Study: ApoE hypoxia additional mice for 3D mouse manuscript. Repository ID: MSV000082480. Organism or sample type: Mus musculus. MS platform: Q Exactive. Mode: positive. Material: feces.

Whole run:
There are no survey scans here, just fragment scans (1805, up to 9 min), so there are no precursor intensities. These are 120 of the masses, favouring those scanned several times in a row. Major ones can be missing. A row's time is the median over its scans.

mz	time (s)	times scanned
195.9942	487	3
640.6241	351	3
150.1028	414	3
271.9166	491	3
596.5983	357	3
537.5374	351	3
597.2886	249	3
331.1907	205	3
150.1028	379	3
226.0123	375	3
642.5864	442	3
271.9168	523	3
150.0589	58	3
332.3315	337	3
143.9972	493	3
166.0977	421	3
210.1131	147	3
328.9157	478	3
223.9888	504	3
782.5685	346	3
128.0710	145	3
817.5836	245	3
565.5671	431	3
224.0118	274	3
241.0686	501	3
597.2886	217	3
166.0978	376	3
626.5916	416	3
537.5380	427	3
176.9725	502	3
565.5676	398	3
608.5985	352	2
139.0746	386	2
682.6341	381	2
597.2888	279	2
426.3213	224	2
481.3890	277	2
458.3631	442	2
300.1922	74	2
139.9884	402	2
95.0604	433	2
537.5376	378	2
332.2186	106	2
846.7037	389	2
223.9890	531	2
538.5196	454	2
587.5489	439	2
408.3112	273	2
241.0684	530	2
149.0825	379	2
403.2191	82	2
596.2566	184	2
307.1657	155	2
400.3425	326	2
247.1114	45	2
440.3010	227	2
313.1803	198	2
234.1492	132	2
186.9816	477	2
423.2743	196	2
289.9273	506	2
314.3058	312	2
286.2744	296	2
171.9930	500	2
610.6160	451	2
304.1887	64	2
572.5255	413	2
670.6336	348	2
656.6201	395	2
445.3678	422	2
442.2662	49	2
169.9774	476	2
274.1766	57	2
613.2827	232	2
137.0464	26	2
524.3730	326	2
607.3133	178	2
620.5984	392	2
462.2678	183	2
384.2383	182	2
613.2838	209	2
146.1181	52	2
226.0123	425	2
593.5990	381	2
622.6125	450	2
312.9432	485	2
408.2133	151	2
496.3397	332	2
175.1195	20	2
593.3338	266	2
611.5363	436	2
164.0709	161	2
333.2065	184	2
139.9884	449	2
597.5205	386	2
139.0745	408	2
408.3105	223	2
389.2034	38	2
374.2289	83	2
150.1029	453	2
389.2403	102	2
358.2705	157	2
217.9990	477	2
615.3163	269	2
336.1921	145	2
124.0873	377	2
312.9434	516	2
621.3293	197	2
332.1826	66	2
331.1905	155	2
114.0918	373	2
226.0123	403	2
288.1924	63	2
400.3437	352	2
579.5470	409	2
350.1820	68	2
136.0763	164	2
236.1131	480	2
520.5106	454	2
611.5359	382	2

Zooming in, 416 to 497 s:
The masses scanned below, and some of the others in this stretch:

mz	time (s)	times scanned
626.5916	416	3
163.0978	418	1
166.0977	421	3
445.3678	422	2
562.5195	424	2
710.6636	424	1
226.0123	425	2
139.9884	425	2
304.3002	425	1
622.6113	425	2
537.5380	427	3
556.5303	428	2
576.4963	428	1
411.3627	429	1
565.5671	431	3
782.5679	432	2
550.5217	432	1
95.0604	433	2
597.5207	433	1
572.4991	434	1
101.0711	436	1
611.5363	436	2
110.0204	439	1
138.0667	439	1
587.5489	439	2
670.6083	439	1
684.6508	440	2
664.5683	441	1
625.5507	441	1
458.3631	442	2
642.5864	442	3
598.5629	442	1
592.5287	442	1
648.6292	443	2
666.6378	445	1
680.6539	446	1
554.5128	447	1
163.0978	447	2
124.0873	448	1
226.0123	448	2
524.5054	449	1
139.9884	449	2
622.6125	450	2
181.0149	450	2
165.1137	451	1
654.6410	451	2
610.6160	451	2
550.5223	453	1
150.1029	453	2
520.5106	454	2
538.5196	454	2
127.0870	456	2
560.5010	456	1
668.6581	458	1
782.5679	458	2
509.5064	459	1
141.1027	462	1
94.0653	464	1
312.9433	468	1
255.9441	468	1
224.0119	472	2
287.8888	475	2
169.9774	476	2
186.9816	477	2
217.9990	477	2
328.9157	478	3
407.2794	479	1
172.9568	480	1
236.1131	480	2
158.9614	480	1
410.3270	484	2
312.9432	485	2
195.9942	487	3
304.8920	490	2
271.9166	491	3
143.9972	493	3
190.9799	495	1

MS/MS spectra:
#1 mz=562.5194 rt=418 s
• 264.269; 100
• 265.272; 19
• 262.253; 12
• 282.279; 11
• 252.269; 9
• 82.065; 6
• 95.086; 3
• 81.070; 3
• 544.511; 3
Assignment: Lipid: Cer 18:1;O2/18:2 (C36H67NO3, [M+H]+). Double-bond positions are not determined.
Peaks: 282.279 C18H36NO+ | 264.269 C18H34N+ | 262.253 C18H32N+ | 252.269 C17H34N+ | 82.065 C5H8N+

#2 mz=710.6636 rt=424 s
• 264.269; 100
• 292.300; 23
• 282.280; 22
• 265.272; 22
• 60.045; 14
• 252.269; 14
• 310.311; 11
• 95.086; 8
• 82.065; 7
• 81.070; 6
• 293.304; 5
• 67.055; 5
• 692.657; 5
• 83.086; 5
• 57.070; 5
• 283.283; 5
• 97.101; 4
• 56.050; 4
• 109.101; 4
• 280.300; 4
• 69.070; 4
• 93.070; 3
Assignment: Tentatively the lipid Cer 44:1;O4 (C44H87NO5, [M+H]+). Confidence 0.69.
Peaks: 692.657 C44H86NO4+ (H2O lost) | 310.311 C20H40NO+ | 292.300 C20H38N+ | 282.280 C18H36NO+ | 280.300 C19H38N+ | 264.269 C18H34N+ | 252.269 C17H34N+ | 109.101 C8H13+ | 97.101 C7H13+ | 95.086 C7H11+ | 83.086 C6H11+ | 82.065 C5H8N+ | 81.070 C6H9+ | 69.070 C5H9+ | 67.055 C5H7+ | 60.045 C2H6NO+ | 57.070 C4H9+ | 56.050 C3H6N+

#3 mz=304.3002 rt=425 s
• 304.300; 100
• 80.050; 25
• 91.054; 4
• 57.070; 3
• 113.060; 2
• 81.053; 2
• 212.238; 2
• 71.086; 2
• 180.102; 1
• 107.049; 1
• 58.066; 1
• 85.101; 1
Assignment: Tentatively Benzododecinium, CCCCCCCCCCCC[N+](C)(C)Cc1ccccc1 or a related isomer (C21H38N, [M]+). Confidence 0.68.
Chance of each structure for C21H38N [M]+: 0.34 Benzododecinium, CCCCCCCCCCCC[N+](C)(C)Cc1ccccc1 | 0.06 Cetylpyridinium, CCCCCCCCCCCCCCCC[n+]1ccccc1 | 0.60 not listed
Peaks: 304.300 precursor | 212.238 C14H30N+ (C7H8 lost) | 91.054 C7H7+ | 80.050 C5H6N+ | 71.086 C5H11+ | 57.070 C4H9+

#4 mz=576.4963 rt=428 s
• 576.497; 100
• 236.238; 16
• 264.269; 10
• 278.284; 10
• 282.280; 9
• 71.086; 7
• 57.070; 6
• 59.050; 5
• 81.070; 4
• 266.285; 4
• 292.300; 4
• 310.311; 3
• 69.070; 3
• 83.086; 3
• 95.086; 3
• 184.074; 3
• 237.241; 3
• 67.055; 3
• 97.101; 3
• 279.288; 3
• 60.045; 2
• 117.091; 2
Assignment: Tentatively the lipid Cer 34:1;O3 (C34H67NO4, [M+Na]+). This ion alone may not settle the call. Confidence 0.60.
Peaks: 576.497 precursor | 310.311 C20H40NO+ | 292.300 C20H38N+ | 282.280 C18H36NO+ | 278.284 C19H36N+ | 266.285 C18H36N+ | 264.269 C18H34N+ | 236.238 C16H30N+ | 117.091 C6H13O2+ | 97.101 C7H13+ | 95.086 C7H11+ | 83.086 C6H11+ | 81.070 C6H9+ | 71.086 C5H11+ | 69.070 C5H9+ | 67.055 C5H7+ | 60.045 C2H6NO+ | 59.050 C3H7O+ | 57.070 C4H9+

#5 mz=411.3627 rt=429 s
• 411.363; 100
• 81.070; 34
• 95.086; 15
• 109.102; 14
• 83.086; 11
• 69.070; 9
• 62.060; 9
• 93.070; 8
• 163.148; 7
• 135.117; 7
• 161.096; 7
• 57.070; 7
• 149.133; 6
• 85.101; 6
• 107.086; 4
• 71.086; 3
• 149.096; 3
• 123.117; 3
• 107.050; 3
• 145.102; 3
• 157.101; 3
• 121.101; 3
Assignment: Best ion formula, uncertain: C29H47O+. Confidence 0.88. Class: Steroids and steroid derivatives.
Chance of each structure: 0.25 Stigmasta-3,5-dien-7-one, CCC(CCC(C)C1CCC2C3C(=O)C=C4C=CCCC4(C)C3CCC12C)C(C)C as [M+H]+ | 0.12 CCC(CCC(C)C1CCC2C3CC=C4CC(=O)C=CC4(C)C3CCC12C)C(C)C as [M+H]+ | 0.06 CCC(CCC(C)C1CCC2C3CC(=O)C4=CC=CCC4(C)C3CCC12C)C(C)C as [M+H]+ | 0.03 CCC(CCC(C)C1CCC2C3C(=O)C=C4CC(O)CCC4(C)C3CCC12C)C(C)C as [M+H-H2O]+ | 0.54 not listed
Peaks: 411.363 precursor | 163.148 C12H19+ | 161.096 C11H13O+ | 157.101 C12H13+ | 149.133 C11H17+ | 149.096 C10H13O+ | 145.102 C11H13+ | 135.117 C10H15+ | 123.117 C9H15+ | 121.101 C9H13+ | 109.102 C8H13+ | 107.086 C8H11+ | 107.050 C7H7O+ | 95.086 C7H11+ | 93.070 C7H9+ | 85.101 C6H13+ | 83.086 C6H11+ | 81.070 C6H9+ | 71.086 C5H11+ | 69.070 C5H9+ | 57.070 C4H9+

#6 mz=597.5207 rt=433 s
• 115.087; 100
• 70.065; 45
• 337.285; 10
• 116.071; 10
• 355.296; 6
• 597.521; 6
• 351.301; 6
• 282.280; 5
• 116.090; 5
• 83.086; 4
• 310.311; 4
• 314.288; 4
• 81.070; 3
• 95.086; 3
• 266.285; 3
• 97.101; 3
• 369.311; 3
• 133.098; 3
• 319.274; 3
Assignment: Ion C35H69N2O5+, likely [M+H]+ of C35H68N2O5; structure open. Confidence 0.97.
Chance of each structure for C35H68N2O5 [M+H]+: 0.10 CCCCCCCCCCCCC(CC(=O)NC(CCCN)C(=O)O)OC(=O)CCCCCCCCCCCC(C)C (in silico) | 0.05 CC(C)CCCCCCCCCCCC(=O)OC(CCCCCCCCCC(C)C)CC(=O)NC(CCCN)C(=O)O (in silico) | 0.03 CCCCCCCCCCCCCCC(=O)OC(CCCCCCC)CCCCCCC(=O)NC(CCCN)C(=O)O | 0.03 5-amino-2-(9-undecanoyloxynonadecanoylamino)pentanoic acid, CCCCCCCCCCC(=O)OC(CCCCCCCCCC)CCCCCCCC(=O)NC(CCCN)C(=O)O | 0.79 not listed
Peaks: 597.521 precursor | 355.296 C20H39N2O3+ | 351.301 C21H39N2O2+ | 337.285 C20H37N2O2+ | 282.280 C18H36NO+ | 116.071 C5H10NO2+ | 115.087 C5H11N2O+ | 83.086 C6H11+ | 70.065 C4H8N+

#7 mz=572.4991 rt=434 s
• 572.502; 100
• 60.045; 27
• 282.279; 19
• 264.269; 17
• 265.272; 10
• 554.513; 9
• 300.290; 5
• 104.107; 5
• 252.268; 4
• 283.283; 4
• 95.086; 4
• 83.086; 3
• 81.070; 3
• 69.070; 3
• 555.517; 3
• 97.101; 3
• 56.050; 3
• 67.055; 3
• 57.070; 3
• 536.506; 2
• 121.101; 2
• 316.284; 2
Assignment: Tentatively the lipid Cer 35:2;O2 (C35H67NO3, [M+Na]+). This ion alone may not settle the call. Confidence 0.52.
Peaks: 572.502 precursor | 536.506 C34H66NO3+ (CHNa lost) | 316.284 C18H38NO3+ | 300.290 C18H38NO2+ | 282.279 C18H36NO+ | 264.269 C18H34N+ | 252.268 C17H34N+ | 121.101 C9H13+ | 104.107 C5H14NO+ | 97.101 C7H13+ | 95.086 C7H11+ | 83.086 C6H11+ | 81.070 C6H9+ | 69.070 C5H9+ | 67.055 C5H7+ | 60.045 C2H6NO+ | 57.070 C4H9+ | 56.050 C3H6N+

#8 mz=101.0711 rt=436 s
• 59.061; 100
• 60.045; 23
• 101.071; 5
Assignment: Ion C4H9N2O+, likely [M+H]+ of C4H8N2O; structure open. Confidence 0.82.
Chance of each structure for C4H8N2O [M+H]+: 0.10 N-(1-aminoethylidene)acetamide, CC(=O)N=C(C)N | 0.05 N-(methyliminomethyl)acetamide, CN=CNC(C)=O | 0.85 not listed
Peaks: 101.071 precursor | 60.045 C2H6NO+ (C2H3N lost) | 59.061 C2H7N2+ (C2H2O lost)

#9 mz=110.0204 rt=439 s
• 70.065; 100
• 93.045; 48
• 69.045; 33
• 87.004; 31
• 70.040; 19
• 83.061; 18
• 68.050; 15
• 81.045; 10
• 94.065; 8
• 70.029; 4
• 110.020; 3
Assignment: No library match. No confident formula.

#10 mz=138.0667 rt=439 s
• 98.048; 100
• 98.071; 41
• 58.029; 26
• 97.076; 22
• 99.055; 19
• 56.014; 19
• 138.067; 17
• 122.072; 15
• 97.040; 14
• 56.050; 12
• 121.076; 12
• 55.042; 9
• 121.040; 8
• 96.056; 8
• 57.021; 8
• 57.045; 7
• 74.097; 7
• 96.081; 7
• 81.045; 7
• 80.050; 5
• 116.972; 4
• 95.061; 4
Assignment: Best ion formula, uncertain: C6H8N3O+. The call may need more than this one scan. Confidence 0.74.
Peaks: 138.067 precursor | 121.040 C6H5N2O+ (NH3 lost) | 99.055 C4H7N2O+ (C2HN lost) | 97.040 C4H5N2O+ (C2H3N lost) | 96.056 C4H6N3+ (C2H2O lost) | 95.061 C5H7N2+ (HNCO lost) | 81.045 C4H5N2+ (C2H3NO lost) | 80.050 C5H6N+ (CH2N2O lost) | 58.029 C2H4NO+ (C4H4N2 lost) | 57.045 C2H5N2+ (C4H3NO lost) | 56.050 C3H6N+ (C3H2N2O lost) | 56.014 C2H2NO+ (C4H6N2 lost)

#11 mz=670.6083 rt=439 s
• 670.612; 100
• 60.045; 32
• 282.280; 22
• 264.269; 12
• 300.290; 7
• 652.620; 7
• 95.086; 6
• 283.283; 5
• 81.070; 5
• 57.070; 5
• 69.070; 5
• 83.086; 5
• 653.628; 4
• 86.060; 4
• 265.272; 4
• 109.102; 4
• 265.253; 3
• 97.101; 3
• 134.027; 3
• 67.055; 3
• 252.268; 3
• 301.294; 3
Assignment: Probably Cer 42:2;O2, C42H81NO3, as [M+Na]+. This ion alone may not settle the call. Confidence 0.75.
Peaks: 670.612 precursor | 300.290 C18H38NO2+ | 282.280 C18H36NO+ | 265.253 C18H33O+ | 264.269 C18H34N+ | 252.268 C17H34N+ | 109.102 C8H13+ | 97.101 C7H13+ | 95.086 C7H11+ | 86.060 C4H8NO+ | 83.086 C6H11+ | 81.070 C6H9+ | 69.070 C5H9+ | 67.055 C5H7+ | 60.045 C2H6NO+ | 57.070 C4H9+

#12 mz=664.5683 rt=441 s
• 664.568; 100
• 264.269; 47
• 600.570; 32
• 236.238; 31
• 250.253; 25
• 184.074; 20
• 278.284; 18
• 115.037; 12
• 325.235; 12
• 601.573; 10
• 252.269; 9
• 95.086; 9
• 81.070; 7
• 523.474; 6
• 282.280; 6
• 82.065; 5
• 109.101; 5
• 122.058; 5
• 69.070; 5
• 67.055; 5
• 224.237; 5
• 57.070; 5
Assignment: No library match. No confident formula. By mass alone: 109.101 C8H13+, 95.086 C7H11+, 82.065 C5H8N+, 81.070 C6H9+, 69.070 C5H9+, 67.055 C5H7+, 57.070 C4H9+.

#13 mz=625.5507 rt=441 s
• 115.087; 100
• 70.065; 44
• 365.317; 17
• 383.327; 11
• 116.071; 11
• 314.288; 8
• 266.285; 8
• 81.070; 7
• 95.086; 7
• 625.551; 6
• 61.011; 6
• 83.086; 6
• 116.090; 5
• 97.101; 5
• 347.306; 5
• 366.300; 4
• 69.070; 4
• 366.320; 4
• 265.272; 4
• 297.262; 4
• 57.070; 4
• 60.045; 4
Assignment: Ion C37H73N2O5+, likely [M+H]+ of C37H72N2O5; structure open. Confidence 0.96.
Chance of each structure for C37H72N2O5 [M+H]+: 0.15 Ornithine-containing lipid, CC(C)CCCCCCCCCCCC(=O)OC(CCCCCCCCCCCC(C)C)CC(=O)NC(CCCN)C(=O)O | 0.06 CCCCCCCCCCCCCCC(CC(=O)NC(CCCN)C(=O)O)OC(=O)CCCCCCCCCCCC(C)C (in silico) | 0.03 CCCCCCCCCCCCCCC(=O)OC(CCCCCCCCCCCCCC)CC(=O)NC(CCCN)C(=O)O (in silico) | 0.76 not listed
Peaks: 625.551 precursor | 383.327 C22H43N2O3+ | 366.300 C22H40NO3+ | 365.317 C22H41N2O2+ | 266.285 C18H36N+ | 116.071 C5H10NO2+ | 115.087 C5H11N2O+ | 97.101 C7H13+ | 95.086 C7H11+ | 83.086 C6H11+ | 81.070 C6H9+ | 70.065 C4H8N+ | 69.070 C5H9+

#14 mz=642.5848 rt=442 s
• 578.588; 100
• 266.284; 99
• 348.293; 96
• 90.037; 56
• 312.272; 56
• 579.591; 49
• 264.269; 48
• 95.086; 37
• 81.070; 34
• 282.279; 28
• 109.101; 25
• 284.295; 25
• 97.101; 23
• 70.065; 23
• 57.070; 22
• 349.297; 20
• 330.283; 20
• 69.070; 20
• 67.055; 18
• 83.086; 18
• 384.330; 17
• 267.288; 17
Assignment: Ion C39H80NO3S+, likely [M+H]+ of C39H79NO3S; structure open. Confidence 0.82.
Peaks: 578.588 C38H76NO2+ (CH4OS lost) | 384.330 C23H46NOS+ | 348.293 C19H42NO2S+ | 330.283 C19H40NOS+ | 312.272 C19H38NS+ | 284.295 C18H38NO+ | 282.279 C18H36NO+ | 266.284 C18H36N+ | 264.269 C18H34N+ | 109.101 C8H13+ | 97.101 C7H13+ | 95.086 C7H11+ | 90.037 C3H8NS+ | 83.086 C6H11+ | 81.070 C6H9+ | 70.065 C4H8N+ | 69.070 C5H9+ | 67.055 C5H7+ | 57.070 C4H9+

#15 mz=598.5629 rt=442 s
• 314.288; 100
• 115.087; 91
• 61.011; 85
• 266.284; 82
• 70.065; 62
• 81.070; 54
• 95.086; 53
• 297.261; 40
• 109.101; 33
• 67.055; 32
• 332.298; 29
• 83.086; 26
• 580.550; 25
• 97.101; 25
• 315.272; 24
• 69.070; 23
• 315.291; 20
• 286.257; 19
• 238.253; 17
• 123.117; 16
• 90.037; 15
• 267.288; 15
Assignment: Best ion formula, uncertain: C37H76NO2S+. Confidence 0.62.
Peaks: 580.550 C37H74NOS+ (H2O lost) | 332.298 C19H42NOS+ | 315.272 C19H39OS+ | 314.288 C19H40NS+ | 297.261 C19H37S+ | 286.257 C17H36NS+ | 266.284 C18H36N+ | 238.253 C16H32N+ | 123.117 C9H15+ | 109.101 C8H13+ | 97.101 C7H13+ | 95.086 C7H11+ | 90.037 C3H8NS+ | 83.086 C6H11+ | 81.070 C6H9+ | 70.065 C4H8N+ | 69.070 C5H9+ | 67.055 C5H7+ | 61.011 C2H5S+

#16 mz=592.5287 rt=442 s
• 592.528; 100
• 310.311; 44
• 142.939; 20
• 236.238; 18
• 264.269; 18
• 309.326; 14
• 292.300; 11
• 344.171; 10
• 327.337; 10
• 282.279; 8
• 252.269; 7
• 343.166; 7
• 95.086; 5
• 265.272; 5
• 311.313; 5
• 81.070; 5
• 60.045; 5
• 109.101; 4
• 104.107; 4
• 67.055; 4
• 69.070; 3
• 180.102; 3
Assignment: Probably Cer 35:0;O3, C35H71NO4, as [M+Na]+. This ion alone may not settle the call. Confidence 0.82.
Peaks: 592.528 precursor | 310.311 C20H40NO+ | 292.300 C20H38N+ | 282.279 C18H36NO+ | 264.269 C18H34N+ | 252.269 C17H34N+ | 236.238 C16H30N+ | 109.101 C8H13+ | 104.107 C5H14NO+ | 95.086 C7H11+ | 81.070 C6H9+ | 69.070 C5H9+ | 67.055 C5H7+ | 60.045 C2H6NO+

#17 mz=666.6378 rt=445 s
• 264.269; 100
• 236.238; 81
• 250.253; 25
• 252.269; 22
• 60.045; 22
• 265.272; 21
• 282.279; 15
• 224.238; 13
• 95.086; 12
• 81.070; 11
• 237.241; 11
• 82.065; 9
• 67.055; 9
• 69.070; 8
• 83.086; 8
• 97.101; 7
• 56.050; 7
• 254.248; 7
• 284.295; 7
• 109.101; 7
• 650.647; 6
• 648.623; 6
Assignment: Best ion formula, uncertain: C42H84NO4+. A better scan would help confirm this. Confidence 0.64.
Peaks: 284.295 C18H38NO+ | 282.279 C18H36NO+ | 264.269 C18H34N+ | 254.248 C16H32NO+ | 252.269 C17H34N+ | 250.253 C17H32N+ | 236.238 C16H30N+ | 224.238 C15H30N+ | 109.101 C8H13+ | 97.101 C7H13+ | 95.086 C7H11+ | 83.086 C6H11+ | 82.065 C5H8N+ | 81.070 C6H9+ | 69.070 C5H9+ | 67.055 C5H7+ | 60.045 C2H6NO+ | 56.050 C3H6N+

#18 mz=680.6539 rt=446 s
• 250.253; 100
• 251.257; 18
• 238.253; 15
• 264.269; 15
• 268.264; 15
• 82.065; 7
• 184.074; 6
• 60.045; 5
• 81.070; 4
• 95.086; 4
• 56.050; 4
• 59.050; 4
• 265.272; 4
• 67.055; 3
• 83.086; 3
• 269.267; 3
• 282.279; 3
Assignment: Ion C43H86NO4+, likely [M+H]+ of C43H85NO4; structure open. Confidence 0.80.
Peaks: 268.264 C17H34NO+ | 264.269 C18H34N+ | 250.253 C17H32N+ | 238.253 C16H32N+ | 95.086 C7H11+ | 82.065 C5H8N+ | 81.070 C6H9+ | 60.045 C2H6NO+

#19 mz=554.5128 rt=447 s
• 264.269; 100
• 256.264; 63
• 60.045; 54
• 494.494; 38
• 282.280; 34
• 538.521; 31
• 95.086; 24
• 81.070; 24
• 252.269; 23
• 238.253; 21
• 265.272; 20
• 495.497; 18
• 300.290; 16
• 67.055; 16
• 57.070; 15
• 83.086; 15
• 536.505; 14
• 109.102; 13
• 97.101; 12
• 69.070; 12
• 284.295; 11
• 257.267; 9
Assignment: Probably Cer 34:1;O3, C34H67NO4, as [M+H]+. Confidence 0.72.
Peaks: 536.505 C34H66NO3+ (H2O lost) | 494.494 C32H64NO2+ (C2H4O2 lost) | 300.290 C18H38NO2+ | 284.295 C18H38NO+ | 282.280 C18H36NO+ | 264.269 C18H34N+ | 256.264 C16H34NO+ | 252.269 C17H34N+ | 238.253 C16H32N+ | 109.102 C8H13+ | 97.101 C7H13+ | 95.086 C7H11+ | 83.086 C6H11+ | 81.070 C6H9+ | 69.070 C5H9+ | 67.055 C5H7+ | 60.045 C2H6NO+ | 57.070 C4H9+

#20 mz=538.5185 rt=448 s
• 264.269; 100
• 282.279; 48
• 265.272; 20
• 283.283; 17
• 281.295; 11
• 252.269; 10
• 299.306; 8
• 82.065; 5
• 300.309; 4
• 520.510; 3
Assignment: ceramide; Cer 18:1;O2/16:0; C34H67NO3; [M+H]+.
Peaks: 282.279 C18H36NO+ | 264.269 C18H34N+ | 252.269 C17H34N+ | 82.065 C5H8N+

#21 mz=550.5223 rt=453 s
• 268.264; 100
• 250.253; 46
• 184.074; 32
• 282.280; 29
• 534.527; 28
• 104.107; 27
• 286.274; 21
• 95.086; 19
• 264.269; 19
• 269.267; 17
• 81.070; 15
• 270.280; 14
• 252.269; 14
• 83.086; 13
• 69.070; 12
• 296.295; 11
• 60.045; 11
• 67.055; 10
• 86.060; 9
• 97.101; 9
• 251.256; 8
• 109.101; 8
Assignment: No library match. No confident formula. By mass alone: 109.101 C8H13+, 104.107 C5H14NO+, 97.101 C7H13+, 95.086 C7H11+, 86.060 C4H8NO+, 83.086 C6H11+, 81.070 C6H9+, 69.070 C5H9+, 67.055 C5H7+, 60.045 C2H6NO+. Often a marker: 104.107 (choline); isomers are possible.

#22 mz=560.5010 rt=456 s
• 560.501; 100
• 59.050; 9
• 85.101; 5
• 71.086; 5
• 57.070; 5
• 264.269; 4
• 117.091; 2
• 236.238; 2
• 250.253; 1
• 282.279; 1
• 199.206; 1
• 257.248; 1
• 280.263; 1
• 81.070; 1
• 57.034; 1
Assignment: Elutes with scan 20, and the two masses fit one molecule, C34H67NO3, as [M+H]+ there and [M+Na]+ here. The ion is then C34H67NNaO3+.
Peaks: 560.501 precursor | 282.279 C18H36NO+ | 280.263 C16H35NNaO+ | 264.269 C18H34N+ | 257.248 C16H33O2+ | 250.253 C17H32N+ | 236.238 C16H30N+ | 199.206 C13H27O+ | 117.091 C6H13O2+ | 85.101 C6H13+ | 81.070 C6H9+ | 71.086 C5H11+ | 59.050 C3H7O+ | 57.070 C4H9+ | 57.034 C3H5O+

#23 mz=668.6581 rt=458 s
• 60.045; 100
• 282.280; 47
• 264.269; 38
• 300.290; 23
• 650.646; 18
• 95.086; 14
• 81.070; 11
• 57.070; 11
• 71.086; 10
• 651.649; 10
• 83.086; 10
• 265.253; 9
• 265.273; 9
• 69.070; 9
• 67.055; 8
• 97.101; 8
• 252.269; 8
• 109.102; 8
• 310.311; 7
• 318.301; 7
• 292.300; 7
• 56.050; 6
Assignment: Probably Cer 42:0;O3, C42H85NO4, as [M+H]+. Confidence 0.73.
Peaks: 650.646 C42H84NO3+ (H2O lost) | 318.301 C18H40NO3+ | 310.311 C20H40NO+ | 300.290 C18H38NO2+ | 292.300 C20H38N+ | 282.280 C18H36NO+ | 265.253 C18H33O+ | 264.269 C18H34N+ | 252.269 C17H34N+ | 109.102 C8H13+ | 97.101 C7H13+ | 95.086 C7H11+ | 83.086 C6H11+ | 81.070 C6H9+ | 71.086 C5H11+ | 69.070 C5H9+ | 67.055 C5H7+ | 60.045 C2H6NO+ | 57.070 C4H9+ | 56.050 C3H6N+

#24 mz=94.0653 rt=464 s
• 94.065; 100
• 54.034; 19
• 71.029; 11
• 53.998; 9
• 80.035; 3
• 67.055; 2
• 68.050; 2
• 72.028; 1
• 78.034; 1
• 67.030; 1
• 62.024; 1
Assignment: Best ion formula, uncertain: C6H8N+.

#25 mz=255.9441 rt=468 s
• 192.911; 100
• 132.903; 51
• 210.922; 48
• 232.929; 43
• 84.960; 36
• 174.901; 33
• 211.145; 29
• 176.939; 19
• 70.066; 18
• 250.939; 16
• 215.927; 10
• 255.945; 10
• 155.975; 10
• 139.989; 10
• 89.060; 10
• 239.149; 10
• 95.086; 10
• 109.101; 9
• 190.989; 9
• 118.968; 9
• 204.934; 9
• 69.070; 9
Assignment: Likely inorganic or metal-containing ion. Confidence 0.80.

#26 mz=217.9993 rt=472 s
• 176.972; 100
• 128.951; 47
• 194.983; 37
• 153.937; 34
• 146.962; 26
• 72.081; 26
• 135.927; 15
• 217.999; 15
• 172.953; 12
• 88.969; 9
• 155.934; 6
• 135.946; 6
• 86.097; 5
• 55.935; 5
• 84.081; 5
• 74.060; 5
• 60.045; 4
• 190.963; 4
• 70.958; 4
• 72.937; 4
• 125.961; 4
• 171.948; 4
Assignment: Likely inorganic or metal-containing ion. Confidence 0.80.

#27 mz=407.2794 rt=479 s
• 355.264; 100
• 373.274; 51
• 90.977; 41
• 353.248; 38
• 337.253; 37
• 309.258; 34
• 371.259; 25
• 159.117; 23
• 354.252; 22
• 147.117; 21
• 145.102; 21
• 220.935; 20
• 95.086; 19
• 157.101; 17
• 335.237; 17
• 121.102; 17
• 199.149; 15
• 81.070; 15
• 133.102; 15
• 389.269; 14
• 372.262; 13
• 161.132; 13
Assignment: Composition C24H39O5+; not identified further.

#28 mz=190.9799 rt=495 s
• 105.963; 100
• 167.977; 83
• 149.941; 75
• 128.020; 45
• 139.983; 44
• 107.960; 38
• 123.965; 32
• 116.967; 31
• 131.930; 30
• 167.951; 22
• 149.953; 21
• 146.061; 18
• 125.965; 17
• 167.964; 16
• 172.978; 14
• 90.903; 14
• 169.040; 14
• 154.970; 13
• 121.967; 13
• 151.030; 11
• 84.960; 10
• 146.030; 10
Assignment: Likely inorganic or metal-containing ion. Confidence 0.80.

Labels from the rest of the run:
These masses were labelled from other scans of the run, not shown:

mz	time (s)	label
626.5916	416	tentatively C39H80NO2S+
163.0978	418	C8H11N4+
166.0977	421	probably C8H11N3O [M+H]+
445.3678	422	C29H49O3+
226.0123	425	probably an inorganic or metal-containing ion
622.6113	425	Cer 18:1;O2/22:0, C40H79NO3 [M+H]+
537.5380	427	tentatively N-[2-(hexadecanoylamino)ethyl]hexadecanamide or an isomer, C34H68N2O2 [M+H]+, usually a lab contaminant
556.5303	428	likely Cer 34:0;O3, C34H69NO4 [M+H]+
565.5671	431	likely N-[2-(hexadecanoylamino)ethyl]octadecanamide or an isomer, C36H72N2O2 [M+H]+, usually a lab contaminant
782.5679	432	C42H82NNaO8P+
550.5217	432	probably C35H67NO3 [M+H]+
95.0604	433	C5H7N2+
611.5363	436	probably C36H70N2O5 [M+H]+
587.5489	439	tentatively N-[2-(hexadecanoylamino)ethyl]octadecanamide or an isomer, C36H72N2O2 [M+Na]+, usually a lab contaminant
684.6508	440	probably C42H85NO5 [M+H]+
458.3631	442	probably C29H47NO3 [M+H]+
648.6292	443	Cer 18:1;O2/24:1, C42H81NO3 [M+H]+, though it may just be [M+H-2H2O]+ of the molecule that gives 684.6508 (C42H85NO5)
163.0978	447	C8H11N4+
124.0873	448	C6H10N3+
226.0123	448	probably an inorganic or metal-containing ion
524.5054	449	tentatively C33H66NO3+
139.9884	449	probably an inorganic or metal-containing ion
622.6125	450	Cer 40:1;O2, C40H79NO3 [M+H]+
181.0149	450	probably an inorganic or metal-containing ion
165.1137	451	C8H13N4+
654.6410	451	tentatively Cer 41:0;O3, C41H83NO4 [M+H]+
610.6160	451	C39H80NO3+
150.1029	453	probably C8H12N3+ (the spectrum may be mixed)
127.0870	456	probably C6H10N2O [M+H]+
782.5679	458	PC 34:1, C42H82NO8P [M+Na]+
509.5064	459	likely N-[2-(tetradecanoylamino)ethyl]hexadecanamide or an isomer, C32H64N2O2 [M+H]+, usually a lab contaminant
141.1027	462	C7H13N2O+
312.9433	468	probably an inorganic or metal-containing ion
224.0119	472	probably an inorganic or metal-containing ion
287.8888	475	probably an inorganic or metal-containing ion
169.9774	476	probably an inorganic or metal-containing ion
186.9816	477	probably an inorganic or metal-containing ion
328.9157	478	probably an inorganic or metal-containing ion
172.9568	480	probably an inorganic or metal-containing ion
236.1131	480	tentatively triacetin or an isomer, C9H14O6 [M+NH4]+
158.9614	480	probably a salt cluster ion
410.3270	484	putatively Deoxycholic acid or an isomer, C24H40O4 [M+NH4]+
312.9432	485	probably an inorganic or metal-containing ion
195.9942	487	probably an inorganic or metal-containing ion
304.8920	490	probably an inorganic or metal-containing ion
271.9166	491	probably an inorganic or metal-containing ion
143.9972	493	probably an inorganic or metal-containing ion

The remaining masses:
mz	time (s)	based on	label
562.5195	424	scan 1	Cer 18:1;O2/18:2, C36H67NO3 [M+H]+
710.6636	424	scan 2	tentatively Cer 44:1;O4, C44H87NO5 [M+H]+
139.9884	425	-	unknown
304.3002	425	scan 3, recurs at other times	tentatively Benzododecinium or an isomer, C21H38N [M]+, usually a lab contaminant (perhaps background, or a peak's tail)
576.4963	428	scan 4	tentatively Cer 34:1;O3, C34H67NO4 [M+Na]+
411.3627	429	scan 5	tentatively C29H47O+
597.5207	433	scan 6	probably C35H68N2O5 [M+H]+
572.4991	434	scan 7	tentatively Cer 35:2;O2, C35H67NO3 [M+Na]+
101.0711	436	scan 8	probably C4H8N2O [M+H]+
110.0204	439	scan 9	unknown
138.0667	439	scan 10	tentatively C6H8N3O+
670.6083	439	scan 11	likely Cer 42:2;O2, C42H81NO3 [M+Na]+
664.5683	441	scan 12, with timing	probably [M+Na]+ of the molecule that gives 642.5864 (C39H79NO3S)
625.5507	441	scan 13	probably C37H72N2O5 [M+H]+
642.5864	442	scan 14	probably C39H79NO3S [M+H]+
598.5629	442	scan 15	tentatively C37H76NO2S+
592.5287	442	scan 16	likely Cer 35:0;O3, C35H71NO4 [M+Na]+
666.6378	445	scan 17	tentatively C42H84NO4+
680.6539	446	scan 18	probably C43H85NO4 [M+H]+
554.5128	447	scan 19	likely Cer 34:1;O3, C34H67NO4 [M+H]+
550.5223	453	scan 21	unknown
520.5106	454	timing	probably [M+H-H2O]+ of the molecule that gives 538.5196 (Cer 18:1;O2/16:0)
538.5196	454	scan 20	Cer 18:1;O2/16:0, C34H67NO3 [M+H]+
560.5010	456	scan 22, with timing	probably [M+Na]+ of the molecule that gives 538.5196 (Cer 18:1;O2/16:0)
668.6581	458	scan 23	likely Cer 42:0;O3, C42H85NO4 [M+H]+
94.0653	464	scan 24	tentatively C6H8N+
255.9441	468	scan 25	probably an inorganic or metal-containing ion
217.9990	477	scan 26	probably an inorganic or metal-containing ion
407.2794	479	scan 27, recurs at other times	probably C24H39O5+ (perhaps background, or a peak's tail)
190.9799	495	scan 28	probably an inorganic or metal-containing ion

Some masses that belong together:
- At 442 s, 2 masses probably come from one molecule, C39H79NO3S: 642.5864 [M+H]+ and 664.5683 [M+Na]+.
- At 454 s, 3 masses probably come from one molecule, Cer 18:1;O2/16:0 (C34H67NO3): 538.5196 [M+H]+, 560.5010 [M+Na]+ and 520.5106 [M+H-H2O]+.